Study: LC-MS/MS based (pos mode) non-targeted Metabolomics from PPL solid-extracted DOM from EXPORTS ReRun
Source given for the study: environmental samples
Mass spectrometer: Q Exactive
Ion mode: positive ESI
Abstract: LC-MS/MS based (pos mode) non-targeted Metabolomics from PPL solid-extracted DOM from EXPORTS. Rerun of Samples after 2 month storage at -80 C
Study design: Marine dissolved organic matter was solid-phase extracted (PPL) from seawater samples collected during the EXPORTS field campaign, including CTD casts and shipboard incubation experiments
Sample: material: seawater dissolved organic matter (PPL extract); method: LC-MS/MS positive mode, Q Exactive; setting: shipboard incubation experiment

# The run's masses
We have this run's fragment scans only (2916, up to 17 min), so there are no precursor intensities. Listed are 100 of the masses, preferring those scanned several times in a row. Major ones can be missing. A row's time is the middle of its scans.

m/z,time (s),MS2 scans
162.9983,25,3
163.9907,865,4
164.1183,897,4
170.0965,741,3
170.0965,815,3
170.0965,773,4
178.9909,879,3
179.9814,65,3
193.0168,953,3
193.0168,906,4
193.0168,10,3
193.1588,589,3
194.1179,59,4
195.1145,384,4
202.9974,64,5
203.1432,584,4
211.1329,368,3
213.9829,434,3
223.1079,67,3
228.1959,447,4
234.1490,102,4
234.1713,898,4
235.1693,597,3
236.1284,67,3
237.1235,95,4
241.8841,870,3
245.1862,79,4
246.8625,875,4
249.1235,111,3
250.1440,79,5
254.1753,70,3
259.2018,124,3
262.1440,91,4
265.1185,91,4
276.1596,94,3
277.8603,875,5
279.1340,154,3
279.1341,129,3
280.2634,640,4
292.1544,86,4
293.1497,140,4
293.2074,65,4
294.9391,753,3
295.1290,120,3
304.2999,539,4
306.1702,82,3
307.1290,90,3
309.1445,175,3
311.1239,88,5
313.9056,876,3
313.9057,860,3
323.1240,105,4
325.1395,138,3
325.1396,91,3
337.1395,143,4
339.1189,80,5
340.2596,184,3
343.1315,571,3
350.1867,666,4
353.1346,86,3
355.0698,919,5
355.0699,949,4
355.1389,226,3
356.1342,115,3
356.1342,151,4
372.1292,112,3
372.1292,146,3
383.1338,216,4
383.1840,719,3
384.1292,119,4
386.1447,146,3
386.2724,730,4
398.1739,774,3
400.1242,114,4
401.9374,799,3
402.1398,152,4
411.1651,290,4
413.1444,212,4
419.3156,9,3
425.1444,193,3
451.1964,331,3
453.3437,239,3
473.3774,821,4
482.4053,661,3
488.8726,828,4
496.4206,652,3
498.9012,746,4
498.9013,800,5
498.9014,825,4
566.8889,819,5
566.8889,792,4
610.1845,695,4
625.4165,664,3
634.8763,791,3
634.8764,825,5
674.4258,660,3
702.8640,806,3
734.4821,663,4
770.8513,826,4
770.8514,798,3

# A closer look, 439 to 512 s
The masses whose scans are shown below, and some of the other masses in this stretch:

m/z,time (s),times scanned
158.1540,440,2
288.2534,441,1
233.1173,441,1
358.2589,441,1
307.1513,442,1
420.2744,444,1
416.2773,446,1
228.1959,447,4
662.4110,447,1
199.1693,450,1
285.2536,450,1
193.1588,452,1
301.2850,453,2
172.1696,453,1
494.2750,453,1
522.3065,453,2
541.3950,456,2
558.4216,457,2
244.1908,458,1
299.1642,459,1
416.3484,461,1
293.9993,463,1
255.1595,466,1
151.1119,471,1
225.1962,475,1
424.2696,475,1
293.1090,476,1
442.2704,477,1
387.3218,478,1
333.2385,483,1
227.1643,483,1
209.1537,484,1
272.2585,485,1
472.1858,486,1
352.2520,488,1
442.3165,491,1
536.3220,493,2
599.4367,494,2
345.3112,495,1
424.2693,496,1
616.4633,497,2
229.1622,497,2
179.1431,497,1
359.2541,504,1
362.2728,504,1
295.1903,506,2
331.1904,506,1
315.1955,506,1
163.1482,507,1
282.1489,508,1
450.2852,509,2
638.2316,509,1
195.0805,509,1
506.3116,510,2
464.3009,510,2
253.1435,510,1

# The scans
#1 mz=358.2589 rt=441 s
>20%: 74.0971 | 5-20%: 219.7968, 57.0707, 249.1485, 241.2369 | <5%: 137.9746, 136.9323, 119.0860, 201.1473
Tentative composition C19H36NO5+.
Peaks:
  57.0707: C4H9+
  74.0971: C4H12N+

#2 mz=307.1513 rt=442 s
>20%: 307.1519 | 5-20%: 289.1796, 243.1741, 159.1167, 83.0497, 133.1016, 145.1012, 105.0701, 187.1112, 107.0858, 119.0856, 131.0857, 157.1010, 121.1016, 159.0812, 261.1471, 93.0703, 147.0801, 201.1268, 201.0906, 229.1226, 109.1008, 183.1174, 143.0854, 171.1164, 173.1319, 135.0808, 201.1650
Ion C15H24NaO5+, likely [M+Na]+ of C15H24O5; structure open. Another ion of the same compound would help confirm this.
Peaks:
  83.0497: C5H7O+
  93.0703: C7H9+
  105.0701: C8H9+
  107.0858: C8H11+
  109.1008: C8H13+
  119.0856: C9H11+
  121.1016: C9H13+
  131.0857: C10H11+
  133.1016: C10H13+
  135.0808: C9H11O+
  143.0854: C11H11+
  145.1012: C11H13+
  147.0801: C10H11O+
  157.1010: C12H13+
  159.0812: C11H11O+
  159.1167: C12H15+
  171.1164: C13H15+
  183.1174: C14H15+
  229.1226: C15H17O2+
  261.1471: C14H22NaO3+ (loss of CH2O2)
  307.1519: C15H24NaO5+ (precursor)

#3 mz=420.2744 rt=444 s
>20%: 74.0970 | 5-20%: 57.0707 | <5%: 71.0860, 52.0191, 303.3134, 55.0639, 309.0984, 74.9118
Ranked ion formulas (unconfirmed): C24H38NO5+ 0.71. Assuming C24H38NO5+: fragment formulas: 74.0970 C4H12N+, 57.0707 C4H9+.

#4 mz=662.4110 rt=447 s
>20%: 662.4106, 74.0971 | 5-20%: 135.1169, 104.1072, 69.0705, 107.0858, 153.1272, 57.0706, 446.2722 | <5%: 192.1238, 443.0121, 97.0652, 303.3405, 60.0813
Ranked ion formulas (unconfirmed): C33H60NO12+ 0.77. Assuming C33H60NO12+: fragments: 192.1238 C8H18NO4+, 153.1272 C10H17O+, 135.1169 C10H15+, 107.0858 C8H11+, 97.0652 C6H9O+, 69.0705 C5H9+, 57.0706 C4H9+.

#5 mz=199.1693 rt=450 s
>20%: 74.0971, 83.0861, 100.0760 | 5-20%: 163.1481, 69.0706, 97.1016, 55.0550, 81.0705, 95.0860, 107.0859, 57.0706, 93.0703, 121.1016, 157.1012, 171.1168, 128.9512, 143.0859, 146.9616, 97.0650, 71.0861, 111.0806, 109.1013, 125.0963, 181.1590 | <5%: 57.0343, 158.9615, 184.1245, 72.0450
Ion C12H23O2+, likely [M+H]+ of C12H22O2; structure open.
Peaks:
  55.0550: C4H7+
  57.0343: C3H5O+
  57.0706: C4H9+
  69.0706: C5H9+
  71.0861: C5H11+
  81.0705: C6H9+
  83.0861: C6H11+
  93.0703: C7H9+
  95.0860: C7H11+
  97.0650: C6H9O+
  97.1016: C7H13+
  107.0859: C8H11+
  109.1013: C8H13+ (loss of C4H10O2)
  111.0806: C7H11O+ (loss of C5H12O)
  121.1016: C9H13+
  125.0963: C8H13O+ (loss of C4H10O)
  163.1481: C12H19+ (loss of 2 H2O)
  181.1590: C12H21O+ (loss of H2O)

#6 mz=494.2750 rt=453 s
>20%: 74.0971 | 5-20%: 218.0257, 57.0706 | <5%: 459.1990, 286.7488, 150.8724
Tentative composition C26H40NO8+.
Peaks:
  57.0706: C4H9+
  74.0971: C4H12N+

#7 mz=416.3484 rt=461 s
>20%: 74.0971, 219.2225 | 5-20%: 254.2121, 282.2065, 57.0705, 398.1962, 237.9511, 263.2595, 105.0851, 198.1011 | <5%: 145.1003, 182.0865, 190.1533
Ranked ion formulas (unconfirmed): C22H46N3O4+ 0.36. Small ions: 74.0971 C4H12N+, 57.0705 C4H9+.

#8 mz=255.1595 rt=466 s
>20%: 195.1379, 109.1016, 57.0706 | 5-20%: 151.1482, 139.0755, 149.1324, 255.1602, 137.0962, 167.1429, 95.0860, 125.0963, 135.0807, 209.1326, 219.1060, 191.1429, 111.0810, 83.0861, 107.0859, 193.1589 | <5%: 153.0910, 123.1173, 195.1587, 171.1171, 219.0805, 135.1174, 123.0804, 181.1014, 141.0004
Ion C14H23O4+, likely [M+H]+ of C14H22O4; structure open.
Peaks:
  57.0706: C4H9+
  83.0861: C6H11+
  95.0860: C7H11+
  107.0859: C8H11+
  109.1016: C8H13+
  111.0810: C7H11O+
  123.1173: C9H15+
  125.0963: C8H13O+
  135.0807: C9H11O+
  137.0962: C9H13O+
  139.0755: C8H11O2+
  149.1324: C11H17+
  151.1482: C11H19+
  153.0910: C9H13O2+
  167.1429: C11H19O+ (loss of C3H4O3)
  191.1429: C13H19O+ (loss of CH2O2 + H2O)
  193.1589: C13H21O+ (loss of CH2O3)
  195.1379: C12H19O2+ (loss of C2H4O2)
  255.1602: C14H23O4+ (precursor)

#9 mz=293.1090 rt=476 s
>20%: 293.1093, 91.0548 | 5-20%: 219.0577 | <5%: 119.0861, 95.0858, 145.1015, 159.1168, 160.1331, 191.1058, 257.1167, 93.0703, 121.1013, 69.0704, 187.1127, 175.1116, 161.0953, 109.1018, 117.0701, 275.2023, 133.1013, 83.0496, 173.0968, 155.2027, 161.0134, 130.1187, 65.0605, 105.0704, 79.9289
Ranked ion formulas (unconfirmed): C20H18Cl+ 0.38; C9H17N4O7+ 0.10. Small ions: 91.0548 C7H7+.

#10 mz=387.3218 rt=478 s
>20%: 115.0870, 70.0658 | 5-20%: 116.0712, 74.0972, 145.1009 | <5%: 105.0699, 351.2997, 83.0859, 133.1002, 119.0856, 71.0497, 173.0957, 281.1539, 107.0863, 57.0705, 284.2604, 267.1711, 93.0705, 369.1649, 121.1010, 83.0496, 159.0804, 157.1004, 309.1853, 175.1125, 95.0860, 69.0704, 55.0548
[M+H]+ of C21H42N2O4; a weak lead is 3-hydroxyhexadecanoyl ornithine, CCCCCCCCCCCCCC(O)CC(=O)NC(CCCN)C(=O)O or something close to it. Likely class: Carboxylic acids and derivatives.
Peaks:
  70.0658: C4H8N+
  71.0497: C4H7O+
  74.0972: C4H12N+
  83.0859: C6H11+
  105.0699: C8H9+
  115.0870: C5H11N2O+
  116.0712: C5H10NO2+
  119.0856: C9H11+
  145.1009: C11H13+
  173.0957: C12H13O+

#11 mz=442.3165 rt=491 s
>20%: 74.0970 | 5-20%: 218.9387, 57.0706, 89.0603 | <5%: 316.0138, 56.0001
Tentative composition C24H44NO6+.
Peaks:
  57.0706: C4H9+
  74.0970: C4H12N+

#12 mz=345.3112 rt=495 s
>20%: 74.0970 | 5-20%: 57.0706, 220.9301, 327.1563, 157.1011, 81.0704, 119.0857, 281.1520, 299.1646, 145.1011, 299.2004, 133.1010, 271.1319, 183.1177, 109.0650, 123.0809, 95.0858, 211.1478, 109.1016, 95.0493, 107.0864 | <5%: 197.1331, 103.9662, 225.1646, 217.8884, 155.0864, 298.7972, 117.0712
Tentative composition C19H41N2O3+.
Peaks:
  57.0706: C4H9+
  74.0970: C4H12N+
  81.0704: C6H9+
  95.0493: C6H7O+
  95.0858: C7H11+
  107.0864: C8H11+
  109.0650: C7H9O+
  109.1016: C8H13+
  117.0712: C9H9+
  119.0857: C9H11+
  123.0809: C8H11O+
  133.1010: C10H13+
  145.1011: C11H13+
  157.1011: C12H13+

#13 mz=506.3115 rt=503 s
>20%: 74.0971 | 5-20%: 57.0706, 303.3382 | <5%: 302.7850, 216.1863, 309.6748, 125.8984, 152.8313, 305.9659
Ranked ion formulas (unconfirmed): C28H44NO7+ 0.27. Small ions: 74.0971 C4H12N+.

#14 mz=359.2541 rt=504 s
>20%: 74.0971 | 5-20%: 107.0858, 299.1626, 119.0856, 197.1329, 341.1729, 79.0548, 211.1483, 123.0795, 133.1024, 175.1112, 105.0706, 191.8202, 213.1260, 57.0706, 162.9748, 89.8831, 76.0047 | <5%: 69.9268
Ranked ion formulas (unconfirmed): C18H35N2O5+ 0.47. Small ions: 119.0856 C9H11+, 107.0858 C8H11+, 105.0706 C8H9+, 79.0548 C6H7+, 74.0971 C4H12N+.

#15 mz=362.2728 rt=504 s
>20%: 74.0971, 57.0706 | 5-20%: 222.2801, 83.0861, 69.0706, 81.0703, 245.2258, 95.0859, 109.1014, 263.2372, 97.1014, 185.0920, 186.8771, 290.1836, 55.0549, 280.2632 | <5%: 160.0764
Ranked ion formulas (unconfirmed): C19H40NO3S+ 0.17. Small ions: 109.1014 C8H13+, 97.1014 C7H13+, 95.0859 C7H11+, 83.0861 C6H11+, 81.0703 C6H9+, 74.0971 C4H12N+.

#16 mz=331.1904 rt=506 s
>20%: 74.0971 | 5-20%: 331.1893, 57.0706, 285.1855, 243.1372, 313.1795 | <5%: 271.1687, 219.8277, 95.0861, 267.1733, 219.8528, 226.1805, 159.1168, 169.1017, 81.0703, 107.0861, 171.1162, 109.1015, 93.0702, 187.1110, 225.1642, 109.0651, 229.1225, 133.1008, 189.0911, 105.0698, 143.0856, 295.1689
Ion formula C20H27O4+; adduct and structure open. Much of the strong signal is not assigned to this ion.

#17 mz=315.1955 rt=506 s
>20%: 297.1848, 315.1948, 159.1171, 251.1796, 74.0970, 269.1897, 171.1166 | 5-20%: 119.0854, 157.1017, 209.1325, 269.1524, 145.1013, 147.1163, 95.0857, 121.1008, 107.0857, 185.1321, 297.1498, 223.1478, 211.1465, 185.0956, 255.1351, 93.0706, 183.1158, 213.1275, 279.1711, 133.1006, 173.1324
Ion formula C20H27O3+; adduct and structure open.
Peaks:
  93.0706: C7H9+
  95.0857: C7H11+
  107.0857: C8H11+
  119.0854: C9H11+
  121.1008: C9H13+
  133.1006: C10H13+
  145.1013: C11H13+
  147.1163: C11H15+
  157.1017: C12H13+
  159.1171: C12H15+
  171.1166: C13H15+
  173.1324: C13H17+
  185.1321: C14H17+
  209.1325: C16H17+
  213.1275: C15H17O+
  251.1796: C19H23+ (loss of CH2O2 + H2O)
  315.1948: C20H27O3+ (precursor)

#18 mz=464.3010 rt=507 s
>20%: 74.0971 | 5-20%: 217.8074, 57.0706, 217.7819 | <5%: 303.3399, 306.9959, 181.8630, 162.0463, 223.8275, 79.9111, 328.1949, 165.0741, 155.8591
Ion formula C26H42NO6+; adduct and structure open. A better scan would help confirm this.
Peaks:
  57.0706: C4H9+

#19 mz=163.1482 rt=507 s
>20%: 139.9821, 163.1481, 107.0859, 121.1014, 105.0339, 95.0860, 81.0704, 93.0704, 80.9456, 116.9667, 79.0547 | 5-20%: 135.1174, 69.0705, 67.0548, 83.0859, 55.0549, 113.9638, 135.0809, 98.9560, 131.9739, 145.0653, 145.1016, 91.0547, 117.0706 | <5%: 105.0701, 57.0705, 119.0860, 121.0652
Ion formula C12H19+; adduct and structure open. May be an in-source fragment.
Peaks:
  55.0549: C4H7+
  57.0705: C4H9+
  67.0548: C5H7+ (loss of C7H12)
  69.0705: C5H9+ (loss of C7H10)
  79.0547: C6H7+ (loss of C6H12)
  81.0704: C6H9+ (loss of C6H10)
  83.0859: C6H11+ (loss of C6H8)
  91.0547: C7H7+ (loss of C5H12)
  93.0704: C7H9+ (loss of C5H10)
  95.0860: C7H11+ (loss of C5H8)
  105.0701: C8H9+ (loss of C4H10)
  107.0859: C8H11+ (loss of C4H8)
  119.0860: C9H11+ (loss of C3H8)
  121.1014: C9H13+ (loss of C3H6)
  135.1174: C10H15+ (loss of C2H4)
  163.1481: C12H19+ (precursor)

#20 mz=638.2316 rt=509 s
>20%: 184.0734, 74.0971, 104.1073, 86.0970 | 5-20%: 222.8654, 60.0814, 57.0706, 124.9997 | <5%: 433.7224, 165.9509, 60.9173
Ranked ion formulas (unconfirmed): C30H37N3NaO11+ 0.18. Small ions: 104.1073 C5H14NO+, 86.0970 C5H12N+, 74.0971 C4H12N+, 60.0814 C3H10N+.

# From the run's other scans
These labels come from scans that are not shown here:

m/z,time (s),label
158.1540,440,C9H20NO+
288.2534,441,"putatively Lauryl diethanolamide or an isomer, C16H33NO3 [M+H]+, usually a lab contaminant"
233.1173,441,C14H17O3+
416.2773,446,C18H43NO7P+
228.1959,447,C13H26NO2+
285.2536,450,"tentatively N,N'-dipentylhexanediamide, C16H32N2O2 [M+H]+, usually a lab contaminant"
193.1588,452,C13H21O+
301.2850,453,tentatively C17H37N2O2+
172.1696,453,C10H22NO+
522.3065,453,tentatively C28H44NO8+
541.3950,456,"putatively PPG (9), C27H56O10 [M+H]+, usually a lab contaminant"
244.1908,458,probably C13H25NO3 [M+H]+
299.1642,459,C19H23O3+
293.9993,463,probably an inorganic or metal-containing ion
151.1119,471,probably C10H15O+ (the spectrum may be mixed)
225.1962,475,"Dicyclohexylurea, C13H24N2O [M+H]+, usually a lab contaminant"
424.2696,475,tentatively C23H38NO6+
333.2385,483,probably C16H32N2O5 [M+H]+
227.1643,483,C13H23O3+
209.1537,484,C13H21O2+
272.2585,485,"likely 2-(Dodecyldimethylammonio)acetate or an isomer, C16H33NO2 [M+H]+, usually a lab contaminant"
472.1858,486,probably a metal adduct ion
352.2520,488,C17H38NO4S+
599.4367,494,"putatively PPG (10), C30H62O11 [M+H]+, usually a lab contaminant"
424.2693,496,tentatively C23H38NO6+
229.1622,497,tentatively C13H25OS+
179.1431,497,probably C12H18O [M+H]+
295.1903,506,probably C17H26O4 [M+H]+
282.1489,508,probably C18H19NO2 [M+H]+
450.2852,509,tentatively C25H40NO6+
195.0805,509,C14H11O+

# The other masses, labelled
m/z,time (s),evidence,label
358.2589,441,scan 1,tentatively C19H36NO5+
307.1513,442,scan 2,probably C15H24O5 [M+Na]+
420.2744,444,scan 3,unlabelled
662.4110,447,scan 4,unlabelled
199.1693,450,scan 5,probably C12H22O2 [M+H]+
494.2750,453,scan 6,tentatively C26H40NO8+
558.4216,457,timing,"probably [M+NH4]+ of the molecule that gives 541.3950 (putatively PPG (9)), usually a lab contaminant"
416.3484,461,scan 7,unlabelled
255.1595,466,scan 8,probably C14H22O4 [M+H]+
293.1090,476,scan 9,unlabelled
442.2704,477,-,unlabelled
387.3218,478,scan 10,"tentatively 3-hydroxyhexadecanoyl ornithine or an isomer, C21H42N2O4 [M+H]+"
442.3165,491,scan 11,tentatively C24H44NO6+
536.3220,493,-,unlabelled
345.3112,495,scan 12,tentatively C19H41N2O3+
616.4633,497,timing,"probably [M+NH4]+ of the molecule that gives 599.4367 (putatively PPG (10)), usually a lab contaminant"
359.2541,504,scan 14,unlabelled
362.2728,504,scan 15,unlabelled
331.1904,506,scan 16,probably C20H27O4+ (the spectrum may be mixed)
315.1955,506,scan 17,C20H27O3+
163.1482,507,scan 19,C12H19+
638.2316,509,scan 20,unlabelled
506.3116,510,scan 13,unlabelled
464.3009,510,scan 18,probably C26H42NO6+
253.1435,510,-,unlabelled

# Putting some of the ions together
- At 456 s, 2 masses probably come from one molecule, putatively PPG (9) (C27H56O10), usually a lab contaminant: 541.3950 [M+H]+ and 558.4216 [M+NH4]+.
- At 494 s, 2 masses probably come from one molecule, putatively PPG (10) (C30H62O11), usually a lab contaminant: 599.4367 [M+H]+ and 616.4633 [M+NH4]+.